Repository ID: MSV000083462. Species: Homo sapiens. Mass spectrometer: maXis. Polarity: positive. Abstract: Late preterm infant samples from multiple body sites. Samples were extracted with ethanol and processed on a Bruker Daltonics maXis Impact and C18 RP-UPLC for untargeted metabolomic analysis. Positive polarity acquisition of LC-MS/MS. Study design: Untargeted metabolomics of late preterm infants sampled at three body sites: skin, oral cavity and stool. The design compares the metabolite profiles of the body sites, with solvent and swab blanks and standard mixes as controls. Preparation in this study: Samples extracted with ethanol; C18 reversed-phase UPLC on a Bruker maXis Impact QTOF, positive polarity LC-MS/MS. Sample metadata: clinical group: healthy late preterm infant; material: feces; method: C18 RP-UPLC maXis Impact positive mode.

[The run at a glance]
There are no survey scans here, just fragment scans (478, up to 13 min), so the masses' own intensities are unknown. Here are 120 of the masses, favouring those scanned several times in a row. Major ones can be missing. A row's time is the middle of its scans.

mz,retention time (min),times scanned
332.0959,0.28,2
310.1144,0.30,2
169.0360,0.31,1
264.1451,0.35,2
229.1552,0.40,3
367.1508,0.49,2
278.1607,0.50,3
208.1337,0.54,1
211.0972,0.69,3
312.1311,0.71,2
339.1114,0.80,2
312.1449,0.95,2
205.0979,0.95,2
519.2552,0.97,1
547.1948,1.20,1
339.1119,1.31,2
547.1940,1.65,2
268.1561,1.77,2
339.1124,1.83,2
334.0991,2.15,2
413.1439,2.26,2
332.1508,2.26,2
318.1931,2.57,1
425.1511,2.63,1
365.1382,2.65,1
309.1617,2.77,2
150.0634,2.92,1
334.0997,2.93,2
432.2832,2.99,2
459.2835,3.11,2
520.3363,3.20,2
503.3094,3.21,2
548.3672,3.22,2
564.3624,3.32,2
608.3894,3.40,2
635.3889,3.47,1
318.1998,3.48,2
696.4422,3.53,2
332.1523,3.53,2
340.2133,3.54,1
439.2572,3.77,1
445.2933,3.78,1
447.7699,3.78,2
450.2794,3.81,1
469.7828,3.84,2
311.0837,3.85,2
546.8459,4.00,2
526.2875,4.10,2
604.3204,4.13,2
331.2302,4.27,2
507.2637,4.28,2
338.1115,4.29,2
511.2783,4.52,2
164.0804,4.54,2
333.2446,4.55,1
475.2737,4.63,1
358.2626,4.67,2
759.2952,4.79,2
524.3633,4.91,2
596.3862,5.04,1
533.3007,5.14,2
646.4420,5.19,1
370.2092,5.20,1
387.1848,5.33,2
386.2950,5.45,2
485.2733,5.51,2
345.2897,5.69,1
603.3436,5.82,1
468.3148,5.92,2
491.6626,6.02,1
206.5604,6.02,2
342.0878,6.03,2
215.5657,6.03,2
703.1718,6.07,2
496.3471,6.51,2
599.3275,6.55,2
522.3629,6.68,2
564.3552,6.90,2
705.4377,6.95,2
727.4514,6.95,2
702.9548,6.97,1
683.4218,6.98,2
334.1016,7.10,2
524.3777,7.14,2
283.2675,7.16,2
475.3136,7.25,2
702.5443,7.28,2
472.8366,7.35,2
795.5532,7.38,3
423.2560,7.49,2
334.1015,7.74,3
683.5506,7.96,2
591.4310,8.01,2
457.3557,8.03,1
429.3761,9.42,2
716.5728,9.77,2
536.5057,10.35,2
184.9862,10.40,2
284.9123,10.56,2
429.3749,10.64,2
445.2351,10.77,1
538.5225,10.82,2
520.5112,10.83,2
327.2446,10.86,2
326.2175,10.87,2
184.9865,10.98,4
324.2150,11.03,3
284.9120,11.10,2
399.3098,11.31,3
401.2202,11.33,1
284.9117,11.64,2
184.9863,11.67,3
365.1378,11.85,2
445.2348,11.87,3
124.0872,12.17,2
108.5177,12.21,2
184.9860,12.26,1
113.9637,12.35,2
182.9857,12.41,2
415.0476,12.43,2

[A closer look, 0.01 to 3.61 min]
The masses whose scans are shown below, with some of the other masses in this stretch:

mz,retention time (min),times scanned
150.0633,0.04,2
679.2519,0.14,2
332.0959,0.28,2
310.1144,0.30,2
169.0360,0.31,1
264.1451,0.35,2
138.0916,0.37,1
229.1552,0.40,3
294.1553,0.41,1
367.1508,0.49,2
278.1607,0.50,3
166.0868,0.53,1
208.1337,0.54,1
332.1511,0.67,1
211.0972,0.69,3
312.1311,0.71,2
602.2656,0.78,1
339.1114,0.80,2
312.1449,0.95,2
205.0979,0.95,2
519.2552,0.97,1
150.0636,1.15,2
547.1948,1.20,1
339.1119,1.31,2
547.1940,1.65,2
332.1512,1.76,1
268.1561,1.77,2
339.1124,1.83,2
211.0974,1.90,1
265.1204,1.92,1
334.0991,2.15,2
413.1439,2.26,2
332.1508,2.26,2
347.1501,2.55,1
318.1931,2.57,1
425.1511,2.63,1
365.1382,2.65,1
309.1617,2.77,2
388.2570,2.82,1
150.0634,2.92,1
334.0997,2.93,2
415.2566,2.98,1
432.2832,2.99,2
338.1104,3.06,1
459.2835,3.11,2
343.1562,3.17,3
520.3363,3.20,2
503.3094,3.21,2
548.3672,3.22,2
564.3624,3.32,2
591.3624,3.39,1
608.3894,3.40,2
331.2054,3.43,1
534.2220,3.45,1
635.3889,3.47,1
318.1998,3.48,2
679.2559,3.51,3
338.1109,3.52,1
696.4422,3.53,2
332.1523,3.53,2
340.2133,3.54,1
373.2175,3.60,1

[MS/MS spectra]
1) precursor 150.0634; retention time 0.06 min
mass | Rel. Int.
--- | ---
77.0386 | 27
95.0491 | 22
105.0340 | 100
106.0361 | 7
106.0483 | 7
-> The ion is C9H9O2+. The selected precursor is its M+1 isotope peak. Confidence 0.95.

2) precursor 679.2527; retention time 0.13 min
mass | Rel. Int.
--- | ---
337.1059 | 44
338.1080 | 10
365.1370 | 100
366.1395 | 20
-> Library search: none. Candidate ion formulas, none certain: C29H43O18+, score 0.08.

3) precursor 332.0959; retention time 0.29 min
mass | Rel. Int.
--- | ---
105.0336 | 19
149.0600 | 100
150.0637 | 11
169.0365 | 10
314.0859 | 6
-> [M+Na]+ of C11H19NO9; probably N-acetylneuraminate, CC(=O)NC1C(O)CC(O)(C(=O)O)OC1C(O)C(O)CO or a near isomer. This scan alone may not settle the call. Confidence 0.77.
Chance of each structure for C11H19NO9 [M+Na]+:
- N-acetylneuraminate, CC(=O)NC1C(O)CC(O)(C(=O)O)OC1C(O)C(O)CO: 0.43
- Aceneuramic acid, CC(=O)NC(C(O)CC(=O)C(=O)O)C(O)C(O)C(O)CO: 0.12
- CC(=O)NC(C(O)C(O)CO)C1OC(O)(C(=O)O)CC1O: 0.05
- CC(=O)NC1C(O)CC(O)(C(=O)O)OC(C(O)CO)C1O: 0.04
- CC(=O)NC1C(O)CC(O)(OC=O)OC1C(O)C(O)CO: 0.04
- not listed: 0.32
Assigned peaks:
- 105.0336 C7H5O+
- 149.0600 C9H9O2+
- 169.0365 C4H9O7+
- 314.0859 C11H17NNaO8+ loss of H2O

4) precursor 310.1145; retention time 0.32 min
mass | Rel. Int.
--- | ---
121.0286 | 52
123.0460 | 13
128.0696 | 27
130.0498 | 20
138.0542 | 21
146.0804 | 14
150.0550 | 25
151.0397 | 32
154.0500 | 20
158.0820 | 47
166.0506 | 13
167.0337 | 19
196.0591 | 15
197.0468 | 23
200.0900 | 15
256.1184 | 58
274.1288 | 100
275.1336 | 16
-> Elutes with scan 3, and together they fit one molecule, C11H19NO9, as [M+Na]+ there and [M+H]+ here. That would make the ion C11H20NO9+.
Assigned peaks:
- 121.0286 C7H5O2+
- 123.0460 C7H7O2+
- 128.0696 C6H10NO2+
- 130.0498 C5H8NO3+
- 138.0542 C7H8NO2+
- 146.0804 C6H12NO3+
- 150.0550 C8H8NO2+
- 151.0397 C8H7O3+
- 154.0500 C7H8NO3+
- 158.0820 C7H12NO3+
- 166.0506 C8H8NO3+
- 167.0337 C8H7O4+
- 197.0468 C9H9O5+

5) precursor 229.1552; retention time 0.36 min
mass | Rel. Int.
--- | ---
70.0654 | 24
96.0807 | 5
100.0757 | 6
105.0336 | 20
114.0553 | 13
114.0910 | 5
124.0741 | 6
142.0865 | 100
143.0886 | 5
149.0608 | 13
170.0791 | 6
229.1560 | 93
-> [M]+ of C11H21N2O3; best candidate, uncertain: Tmap, CC(C(=O)N1CCCC1C(=O)[O-])[N+](C)(C)C. Confidence 0.66.
Chance of each structure:
- Tmap, CC(C(=O)N1CCCC1C(=O)[O-])[N+](C)(C)C as [M]+: 0.66
- C[N+](C)(C)CCC(=O)N1CCCC1C(=O)O as [M]+ (in silico): 0.03
- not listed: 0.31
Assigned peaks:
- 70.0654 C4H8N+
- 96.0807 C6H10N+
- 100.0757 C5H10NO+
- 105.0336 C7H5O+
- 114.0553 C5H8NO2+
- 114.0910 C6H12NO+
- 142.0865 C7H12NO2+ loss of C4H9NO
- 229.1560 C11H21N2O3+ (precursor)

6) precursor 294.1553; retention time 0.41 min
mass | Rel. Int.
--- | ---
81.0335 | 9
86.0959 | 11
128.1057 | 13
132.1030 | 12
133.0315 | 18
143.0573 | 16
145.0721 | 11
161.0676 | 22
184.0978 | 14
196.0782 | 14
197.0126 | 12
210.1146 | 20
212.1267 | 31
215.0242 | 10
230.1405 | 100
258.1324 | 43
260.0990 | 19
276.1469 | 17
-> Likely formula C12H23NO7 ([M+H]+, ion C12H24NO7+). Confidence 0.82.
Assigned peaks:
- 81.0335 C5H5O+
- 86.0959 C5H12N+
- 132.1030 C6H14NO2+
- 184.0978 C9H14NO3+
- 210.1146 C11H16NO3+
- 212.1267 C11H18NO3+
- 230.1405 C11H20NO4+ loss of CH2O2 + H2O
- 258.1324 C12H20NO5+ loss of 2 H2O
- 276.1469 C12H22NO6+ loss of H2O

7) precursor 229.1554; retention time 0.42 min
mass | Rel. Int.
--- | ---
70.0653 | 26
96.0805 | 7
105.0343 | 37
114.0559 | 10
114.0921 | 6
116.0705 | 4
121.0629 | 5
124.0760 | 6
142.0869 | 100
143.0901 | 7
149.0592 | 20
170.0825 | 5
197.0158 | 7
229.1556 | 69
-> The ion is C11H21N2O3+. This scan alone may not settle the call. Confidence 0.94.
Assigned peaks:
- 70.0653 C4H8N+
- 96.0805 C6H10N+
- 105.0343 C7H5O+
- 114.0559 C5H8NO2+
- 114.0921 C6H12NO+
- 116.0705 C5H10NO2+
- 121.0629 C3H9N2O3+
- 124.0760 C7H10NO+
- 142.0869 C7H12NO2+ loss of C4H9NO
- 170.0825 C8H12NO3+ loss of C3H9N
- 229.1556 C11H21N2O3+ (precursor)

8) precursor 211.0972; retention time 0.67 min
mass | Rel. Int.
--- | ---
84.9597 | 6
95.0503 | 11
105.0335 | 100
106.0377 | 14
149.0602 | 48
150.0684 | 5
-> Likely 2-(2-Hydroxyethoxy)ethyl benzoate, O=C(OCCOCCO)c1ccccc1 (C11H14O4, [M+H]+). Confidence 0.75. Class: Benzene and substituted derivatives.
Chance of each structure for C11H14O4 [M+H]+:
- 2-(2-Hydroxyethoxy)ethyl benzoate, O=C(OCCOCCO)c1ccccc1: 0.75
- not listed: 0.25
Assigned peaks:
- 95.0503 C6H7O+
- 105.0335 C7H5O+ benzoyl
- 149.0602 C9H9O2+ (*CCOC(=O)c1ccccc1)

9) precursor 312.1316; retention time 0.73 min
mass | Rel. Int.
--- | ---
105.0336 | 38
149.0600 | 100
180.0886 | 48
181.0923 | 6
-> [M+H]+ of C12H17N5O5; best candidate, uncertain: N2,N2-Dimethylguanosine, CN(C)c1nc2c(ncn2C2OC(CO)C(O)C2O)c(=O)[nH]1. Confidence 0.68. Class: Purine nucleosides.
Chance of each structure for C12H17N5O5 [M+H]+:
- N2,N2-Dimethylguanosine, CN(C)c1nc2c(ncn2C2OC(CO)C(O)C2O)c(=O)[nH]1: 0.68
- not listed: 0.32
Assigned peaks:
- 105.0336 C7H5O+
- 149.0600 C9H9O2+
- 180.0886 C7H10N5O+

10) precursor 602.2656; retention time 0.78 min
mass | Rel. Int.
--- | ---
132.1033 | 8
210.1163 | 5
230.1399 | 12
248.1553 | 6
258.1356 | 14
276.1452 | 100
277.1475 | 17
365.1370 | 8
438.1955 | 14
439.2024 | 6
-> Likely formula C24H43NO16 ([M+H]+, ion C24H44NO16+). Confidence 0.77.
Assigned peaks:
- 132.1033 C6H14NO2+
- 230.1399 C11H20NO4+
- 258.1356 C12H20NO5+
- 276.1452 C12H22NO6+
- 438.1955 C18H32NO11+
- 439.2024 C22H31O9+

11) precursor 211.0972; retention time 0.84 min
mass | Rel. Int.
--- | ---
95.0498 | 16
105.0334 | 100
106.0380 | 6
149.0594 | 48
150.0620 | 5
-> Likely 2-(2-Hydroxyethoxy)ethyl benzoate, O=C(OCCOCCO)c1ccccc1 (C11H14O4, [M+H]+). Confidence 0.75. Class: Benzene and substituted derivatives.
Chance of each structure for C11H14O4 [M+H]+:
- 2-(2-Hydroxyethoxy)ethyl benzoate, O=C(OCCOCCO)c1ccccc1: 0.75
- not listed: 0.25
Assigned peaks:
- 95.0498 C6H7O+
- 105.0334 C7H5O+ benzoyl
- 149.0594 C9H9O2+ (*CCOC(=O)c1ccccc1)

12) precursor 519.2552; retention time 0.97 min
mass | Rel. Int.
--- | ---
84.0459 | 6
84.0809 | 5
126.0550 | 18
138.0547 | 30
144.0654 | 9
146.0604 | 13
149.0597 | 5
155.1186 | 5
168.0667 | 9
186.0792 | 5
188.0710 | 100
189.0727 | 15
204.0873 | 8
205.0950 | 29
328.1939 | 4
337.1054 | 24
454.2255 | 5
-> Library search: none. Formula: undetermined. Low-mass fragments fit 84.0809 C5H10N+, 84.0459 C4H6NO+.

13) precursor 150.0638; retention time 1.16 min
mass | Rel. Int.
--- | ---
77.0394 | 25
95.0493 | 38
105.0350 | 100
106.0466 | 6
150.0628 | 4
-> The ion is C9H9O2+. The selected precursor is its M+1 isotope peak. Confidence 0.97.

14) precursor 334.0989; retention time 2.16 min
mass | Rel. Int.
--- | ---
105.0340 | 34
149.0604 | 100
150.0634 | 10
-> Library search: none. Formula: undetermined.

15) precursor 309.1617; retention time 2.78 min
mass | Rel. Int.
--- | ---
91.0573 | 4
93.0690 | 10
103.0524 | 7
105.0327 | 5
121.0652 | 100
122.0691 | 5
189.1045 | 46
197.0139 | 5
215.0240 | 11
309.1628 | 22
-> Likely formula C19H20N2O2 ([M+H]+, ion C19H21N2O2+). Confidence 0.83.
Assigned peaks:
- 93.0690 C7H9+
- 105.0327 C7H5O+
- 121.0652 C8H9O+
- 189.1045 C11H13N2O+
- 309.1628 C19H21N2O2+ (precursor)

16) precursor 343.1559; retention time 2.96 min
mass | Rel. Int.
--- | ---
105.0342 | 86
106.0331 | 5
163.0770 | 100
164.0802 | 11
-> [M+H]+ of C20H22O5; best candidate, uncertain: Di(propylene glycol) dibenzoate, CC(COCC(C)OC(=O)c1ccccc1)OC(=O)c1ccccc1. Confidence 0.61. Class: Benzene and substituted derivatives.
Chance of each structure for C20H22O5 [M+H]+:
- Di(propylene glycol) dibenzoate, CC(COCC(C)OC(=O)c1ccccc1)OC(=O)c1ccccc1: 0.61
- 2-(2-benzoyloxypropoxy)propyl benzoate, CC(COC(=O)c1ccccc1)OCC(C)OC(=O)c1ccccc1: 0.11
- 3-(3-benzoyloxypropoxy)propyl benzoate, O=C(OCCCOCCCOC(=O)c1ccccc1)c1ccccc1: 0.10
- 2-(1-benzoyloxypropan-2-yloxy)propyl benzoate, CC(COC(=O)c1ccccc1)OC(C)COC(=O)c1ccccc1: 0.09
- not listed: 0.09
Assigned peaks:
- 105.0342 C7H5O+
- 163.0770 C10H11O2+

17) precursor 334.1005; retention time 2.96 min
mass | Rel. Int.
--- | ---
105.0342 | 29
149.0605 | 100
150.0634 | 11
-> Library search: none. Formula: undetermined.

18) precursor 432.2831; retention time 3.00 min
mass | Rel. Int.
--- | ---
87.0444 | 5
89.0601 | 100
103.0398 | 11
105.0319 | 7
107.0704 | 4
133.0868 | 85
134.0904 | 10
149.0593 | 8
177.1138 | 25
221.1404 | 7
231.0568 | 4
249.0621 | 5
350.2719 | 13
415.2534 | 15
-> Likely Nonaethylene glycol, OCCOCCOCCOCCOCCOCCOCCOCCOCCO (C18H38O10, [M+NH4]+). Confidence 0.86. Class: Organooxygen compounds.
Chance of each structure for C18H38O10 [M+NH4]+:
- Nonaethylene glycol, OCCOCCOCCOCCOCCOCCOCCOCCOCCO: 0.86
- not listed: 0.14
Assigned peaks:
- 87.0444 C4H7O2+
- 89.0601 C4H9O2+ (*CCOCCO)
- 103.0398 C4H7O3+
- 107.0704 C4H11O3+ (*OCCOCCO)
- 133.0868 C6H13O3+ (*CCOCCOCCO)
- 149.0593 C9H9O2+
- 177.1138 C8H17O4+ (*CCOCCOCCOCCO)
- 221.1404 C10H21O5+ (*CCOCCOCCOCCOCCO)
- 415.2534 C18H39O10+ loss of NH3

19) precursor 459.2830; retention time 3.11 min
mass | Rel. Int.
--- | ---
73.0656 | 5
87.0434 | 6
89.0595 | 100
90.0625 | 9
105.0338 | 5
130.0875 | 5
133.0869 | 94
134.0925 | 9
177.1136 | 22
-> Likely decaethylene glycol, OCCOCCOCCOCCOCCOCCOCCOCCOCCOCCO (C20H42O11, [M+H]+). Confidence 0.89. Class: Organooxygen compounds.
Chance of each structure for C20H42O11 [M+H]+:
- decaethylene glycol, OCCOCCOCCOCCOCCOCCOCCOCCOCCOCCO: 0.89
- not listed: 0.11
Assigned peaks:
- 73.0656 C4H9O+
- 87.0434 C4H7O2+
- 89.0595 C4H9O2+ (*CCOCCO)
- 105.0338 C7H5O+
- 133.0869 C6H13O3+ (*CCOCCOCCO)
- 177.1136 C8H17O4+ (*CCOCCOCCOCCO)

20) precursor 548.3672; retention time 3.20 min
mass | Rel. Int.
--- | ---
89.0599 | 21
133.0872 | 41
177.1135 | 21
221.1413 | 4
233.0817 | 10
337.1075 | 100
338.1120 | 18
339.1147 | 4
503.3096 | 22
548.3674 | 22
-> Best ion formula, uncertain: C24H54NO12+. This scan alone may not settle the call.

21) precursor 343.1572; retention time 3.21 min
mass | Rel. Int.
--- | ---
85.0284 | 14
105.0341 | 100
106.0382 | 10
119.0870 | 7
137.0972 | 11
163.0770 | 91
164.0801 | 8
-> [M+H]+ of C20H22O5; best candidate, uncertain: Di(propylene glycol) dibenzoate, CC(COCC(C)OC(=O)c1ccccc1)OC(=O)c1ccccc1. Confidence 0.59. Class: Benzene and substituted derivatives.
Chance of each structure for C20H22O5 [M+H]+:
- Di(propylene glycol) dibenzoate, CC(COCC(C)OC(=O)c1ccccc1)OC(=O)c1ccccc1: 0.59
- 2-(2-benzoyloxypropoxy)propyl benzoate, CC(COC(=O)c1ccccc1)OCC(C)OC(=O)c1ccccc1: 0.11
- 3-(3-benzoyloxypropoxy)propyl benzoate, O=C(OCCCOCCCOC(=O)c1ccccc1)c1ccccc1: 0.10
- 2-(1-benzoyloxypropan-2-yloxy)propyl benzoate, CC(COC(=O)c1ccccc1)OC(C)COC(=O)c1ccccc1: 0.09
- not listed: 0.11
Assigned peaks:
- 85.0284 C4H5O2+
- 105.0341 C7H5O+
- 119.0870 C9H11+
- 137.0972 C9H13O+
- 163.0770 C10H11O2+

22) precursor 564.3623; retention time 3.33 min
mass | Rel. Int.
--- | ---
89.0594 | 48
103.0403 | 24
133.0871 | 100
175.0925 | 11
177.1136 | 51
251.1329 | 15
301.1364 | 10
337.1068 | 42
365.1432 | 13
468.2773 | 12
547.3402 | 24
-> Likely dodecaethylene glycol, OCCOCCOCCOCCOCCOCCOCCOCCOCCOCCOCCOCCO (C24H50O13, [M+NH4]+). This scan alone may not settle the call. Confidence 0.72.
Chance of each structure for C24H50O13 [M+NH4]+:
- dodecaethylene glycol, OCCOCCOCCOCCOCCOCCOCCOCCOCCOCCOCCOCCO: 0.72
- COC(COCCOCCOCCOCCOCCOCCOCCOCCOCCOCCO)OC: 0.10
- OCCOCCOCCOCCOCCOCCCCOCCOCCOCCOCCOCCOO: 0.04
- not listed: 0.14
Assigned peaks:
- 89.0594 C4H9O2+ (*CCOCCO)
- 103.0403 C4H7O3+
- 133.0871 C6H13O3+ (*CCOCCOCCO)
- 177.1136 C8H17O4+ (*CCOCCOCCOCCO)
- 468.2773 C21H42NO10+

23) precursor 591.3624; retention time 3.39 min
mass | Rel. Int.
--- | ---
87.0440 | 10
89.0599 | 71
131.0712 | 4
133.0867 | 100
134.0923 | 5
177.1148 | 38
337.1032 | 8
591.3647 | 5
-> HO-PEG13-OH, C26H54O14, [M+H]+, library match (level 2). SMILES O(CCOCCOCCOCCOCCO)CCOCCOCCOCCOCCOCCOCCOCCO.
Assigned peaks:
- 87.0440 C4H7O2+
- 89.0599 C4H9O2+ (*CCOCCO)
- 131.0712 C6H11O3+
- 133.0867 C6H13O3+ (*CCOCCOCCO)
- 591.3647 C26H55O14+ (precursor)

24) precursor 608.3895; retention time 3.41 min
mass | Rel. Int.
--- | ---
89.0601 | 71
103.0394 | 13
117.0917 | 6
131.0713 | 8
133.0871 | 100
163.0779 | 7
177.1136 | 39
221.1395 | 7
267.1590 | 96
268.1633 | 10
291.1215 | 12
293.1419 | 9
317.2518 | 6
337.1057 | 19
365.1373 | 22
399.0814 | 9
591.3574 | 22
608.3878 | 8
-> Appears at about the same time as scan 23, and together they fit one molecule, C26H54O14, as [M+H]+ there and [M+NH4]+ here. Likely HO-PEG13-OH, OCCOCCOCCOCCOCCOCCOCCOCCOCCOCCOCCOCCOCCO (C26H54O14, [M+NH4]+). Confidence 0.70. Class: Organooxygen compounds.
Chance of each structure for C26H54O14 [M+NH4]+:
- HO-PEG13-OH, OCCOCCOCCOCCOCCOCCOCCOCCOCCOCCOCCOCCOCCO: 0.70
- not listed: 0.30
Assigned peaks:
- 89.0601 C4H9O2+ (*CCOCCO)
- 103.0394 C4H7O3+
- 117.0917 C6H13O2+
- 131.0713 C6H11O3+
- 133.0871 C6H13O3+ (*CCOCCOCCO)
- 177.1136 C8H17O4+ (*CCOCCOCCOCCO)
- 221.1395 C10H21O5+ (*CCOCCOCCOCCOCCO)
- 267.1590 C15H23O4+
- 291.1215 C16H19O5+
- 317.2518 C21H33O2+
- 591.3574 C26H55O14+ loss of NH3
- 608.3878 C26H58NO14+ (precursor)

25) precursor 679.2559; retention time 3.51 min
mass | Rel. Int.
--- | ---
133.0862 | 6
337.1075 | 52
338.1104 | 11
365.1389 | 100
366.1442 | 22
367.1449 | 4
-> Best ion formula, uncertain: C38H40NaO10+. This ion alone may not settle the call. Confidence 0.89.

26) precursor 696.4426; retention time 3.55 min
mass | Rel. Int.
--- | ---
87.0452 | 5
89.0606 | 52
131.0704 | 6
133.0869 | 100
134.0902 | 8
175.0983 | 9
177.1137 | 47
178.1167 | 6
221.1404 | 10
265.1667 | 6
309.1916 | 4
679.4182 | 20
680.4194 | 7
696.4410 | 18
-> Likely HO-PEG15-OH, OCCOCCOCCOCCOCCOCCOCCOCCOCCOCCOCCOCCOCCOCCOCCO (C30H62O16, [M+NH4]+). Confidence 0.75. Class: Organooxygen compounds.
Chance of each structure for C30H62O16 [M+NH4]+:
- HO-PEG15-OH, OCCOCCOCCOCCOCCOCCOCCOCCOCCOCCOCCOCCOCCOCCOCCO: 0.75
- not listed: 0.25
Assigned peaks:
- 87.0452 C4H7O2+
- 89.0606 C4H9O2+ (*CCOCCO)
- 131.0704 C6H11O3+
- 133.0869 C6H13O3+ (*CCOCCOCCO)
- 175.0983 C8H15O4+
- 177.1137 C8H17O4+ (*CCOCCOCCOCCO)
- 221.1404 C10H21O5+ (*CCOCCOCCOCCOCCO)
- 265.1667 C12H25O6+ (*CCOCCOCCOCCOCCOCCO)
- 309.1916 C14H29O7+ (*CCOCCOCCOCCOCCOCCOCCO)
- 679.4182 C30H63O16+ loss of NH3
- 696.4410 C30H66NO16+ (precursor)

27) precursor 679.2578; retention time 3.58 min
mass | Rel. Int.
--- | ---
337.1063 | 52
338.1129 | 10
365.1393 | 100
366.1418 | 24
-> Best ion formula, uncertain: C38H40NaO10+. This ion alone may not settle the call. Confidence 0.73.

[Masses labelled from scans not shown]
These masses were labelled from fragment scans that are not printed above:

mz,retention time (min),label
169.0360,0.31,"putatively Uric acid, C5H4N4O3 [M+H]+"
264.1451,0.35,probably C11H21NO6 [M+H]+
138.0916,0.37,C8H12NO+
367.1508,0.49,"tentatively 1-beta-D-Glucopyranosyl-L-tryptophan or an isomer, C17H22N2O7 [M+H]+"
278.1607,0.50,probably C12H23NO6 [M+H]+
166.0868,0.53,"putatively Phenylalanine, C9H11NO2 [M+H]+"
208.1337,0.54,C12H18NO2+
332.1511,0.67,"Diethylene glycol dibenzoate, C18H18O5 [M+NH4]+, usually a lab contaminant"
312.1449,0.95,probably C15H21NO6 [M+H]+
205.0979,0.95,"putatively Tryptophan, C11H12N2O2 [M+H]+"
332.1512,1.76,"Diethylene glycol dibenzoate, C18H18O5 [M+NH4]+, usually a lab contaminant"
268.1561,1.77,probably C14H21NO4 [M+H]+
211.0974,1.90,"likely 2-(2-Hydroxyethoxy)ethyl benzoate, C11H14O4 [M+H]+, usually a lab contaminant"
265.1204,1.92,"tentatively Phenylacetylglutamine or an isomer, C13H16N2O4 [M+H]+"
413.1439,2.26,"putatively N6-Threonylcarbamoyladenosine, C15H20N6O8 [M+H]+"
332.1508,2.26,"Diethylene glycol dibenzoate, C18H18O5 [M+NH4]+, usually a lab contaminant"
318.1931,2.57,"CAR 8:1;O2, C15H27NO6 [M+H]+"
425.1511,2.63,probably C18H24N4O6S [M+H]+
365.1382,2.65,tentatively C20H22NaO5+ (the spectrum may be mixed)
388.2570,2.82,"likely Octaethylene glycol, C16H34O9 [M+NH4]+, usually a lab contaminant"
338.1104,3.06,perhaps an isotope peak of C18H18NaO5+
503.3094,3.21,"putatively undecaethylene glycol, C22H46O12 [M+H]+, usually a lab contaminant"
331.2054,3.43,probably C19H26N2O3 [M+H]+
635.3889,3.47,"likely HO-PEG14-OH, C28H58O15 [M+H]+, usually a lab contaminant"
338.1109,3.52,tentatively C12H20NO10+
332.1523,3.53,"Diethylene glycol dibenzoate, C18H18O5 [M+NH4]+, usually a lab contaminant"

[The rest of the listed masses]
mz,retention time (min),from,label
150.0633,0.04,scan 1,perhaps an isotope peak of C9H9O2+
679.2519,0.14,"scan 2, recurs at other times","no label (perhaps background, or a peak's tail)"
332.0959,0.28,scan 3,"likely N-acetylneuraminate or an isomer, C11H19NO9 [M+Na]+"
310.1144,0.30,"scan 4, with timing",probably [M+H]+ of the molecule that gives 332.0959 (likely N-acetylneuraminate or an isomer)
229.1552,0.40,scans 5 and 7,"tentatively Tmap, C11H21N2O3 [M]+"
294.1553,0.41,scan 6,probably C12H23NO7 [M+H]+
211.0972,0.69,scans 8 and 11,"likely 2-(2-Hydroxyethoxy)ethyl benzoate, C11H14O4 [M+H]+, usually a lab contaminant"
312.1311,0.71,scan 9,"tentatively N2,N2-Dimethylguanosine, C12H17N5O5 [M+H]+"
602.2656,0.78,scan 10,probably C24H43NO16 [M+H]+
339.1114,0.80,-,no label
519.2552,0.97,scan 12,no label
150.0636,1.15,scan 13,perhaps an isotope peak of C9H9O2+
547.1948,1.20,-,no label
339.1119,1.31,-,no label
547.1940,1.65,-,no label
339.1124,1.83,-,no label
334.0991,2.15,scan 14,no label
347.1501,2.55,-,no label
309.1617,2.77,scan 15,probably C19H20N2O2 [M+H]+
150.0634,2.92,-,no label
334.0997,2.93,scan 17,no label
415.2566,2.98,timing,"probably [M+H]+ of the molecule that gives 432.2832 (likely Nonaethylene glycol), usually a lab contaminant"
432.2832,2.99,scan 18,"likely Nonaethylene glycol, C18H38O10 [M+NH4]+, usually a lab contaminant"
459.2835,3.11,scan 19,"likely decaethylene glycol, C20H42O11 [M+H]+, usually a lab contaminant"
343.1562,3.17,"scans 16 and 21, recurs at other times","tentatively Di(propylene glycol) dibenzoate, C20H22O5 [M+H]+, usually a lab contaminant (perhaps background, or a peak's tail)"
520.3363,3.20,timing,"probably [M+NH4]+ of the molecule that gives 503.3094 (putatively undecaethylene glycol), usually a lab contaminant"
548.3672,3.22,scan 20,tentatively C24H54NO12+
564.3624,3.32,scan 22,"likely dodecaethylene glycol, C24H50O13 [M+NH4]+, usually a lab contaminant"
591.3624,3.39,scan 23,"putatively HO-PEG13-OH, C26H54O14 [M+H]+, usually a lab contaminant"
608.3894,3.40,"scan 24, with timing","probably [M+NH4]+ of the molecule that gives 591.3624 (putatively HO-PEG13-OH), usually a lab contaminant"
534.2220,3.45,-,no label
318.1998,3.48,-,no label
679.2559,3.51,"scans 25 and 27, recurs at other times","tentatively C38H40NaO10+ (perhaps background, or a peak's tail)"
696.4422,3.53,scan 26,"likely HO-PEG15-OH, C30H62O16 [M+NH4]+, usually a lab contaminant"
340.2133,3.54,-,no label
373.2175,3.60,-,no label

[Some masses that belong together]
- At 0.28 min, 2 masses probably come from one molecule, likely N-acetylneuraminate or an isomer (C11H19NO9): 332.0959 [M+Na]+ and 310.1144 [M+H]+.
- At 2.99 min, 2 masses probably come from one molecule, likely Nonaethylene glycol (C18H38O10), usually a lab contaminant: 432.2832 [M+NH4]+ and 415.2566 [M+H]+.
- At 3.21 min, 2 masses probably come from one molecule, putatively undecaethylene glycol (C22H46O12), usually a lab contaminant: 503.3094 [M+H]+ and 520.3363 [M+NH4]+.
- At 3.39 min, 2 masses probably come from one molecule, putatively HO-PEG13-OH (C26H54O14), usually a lab contaminant: 591.3624 [M+H]+ and 608.3894 [M+NH4]+.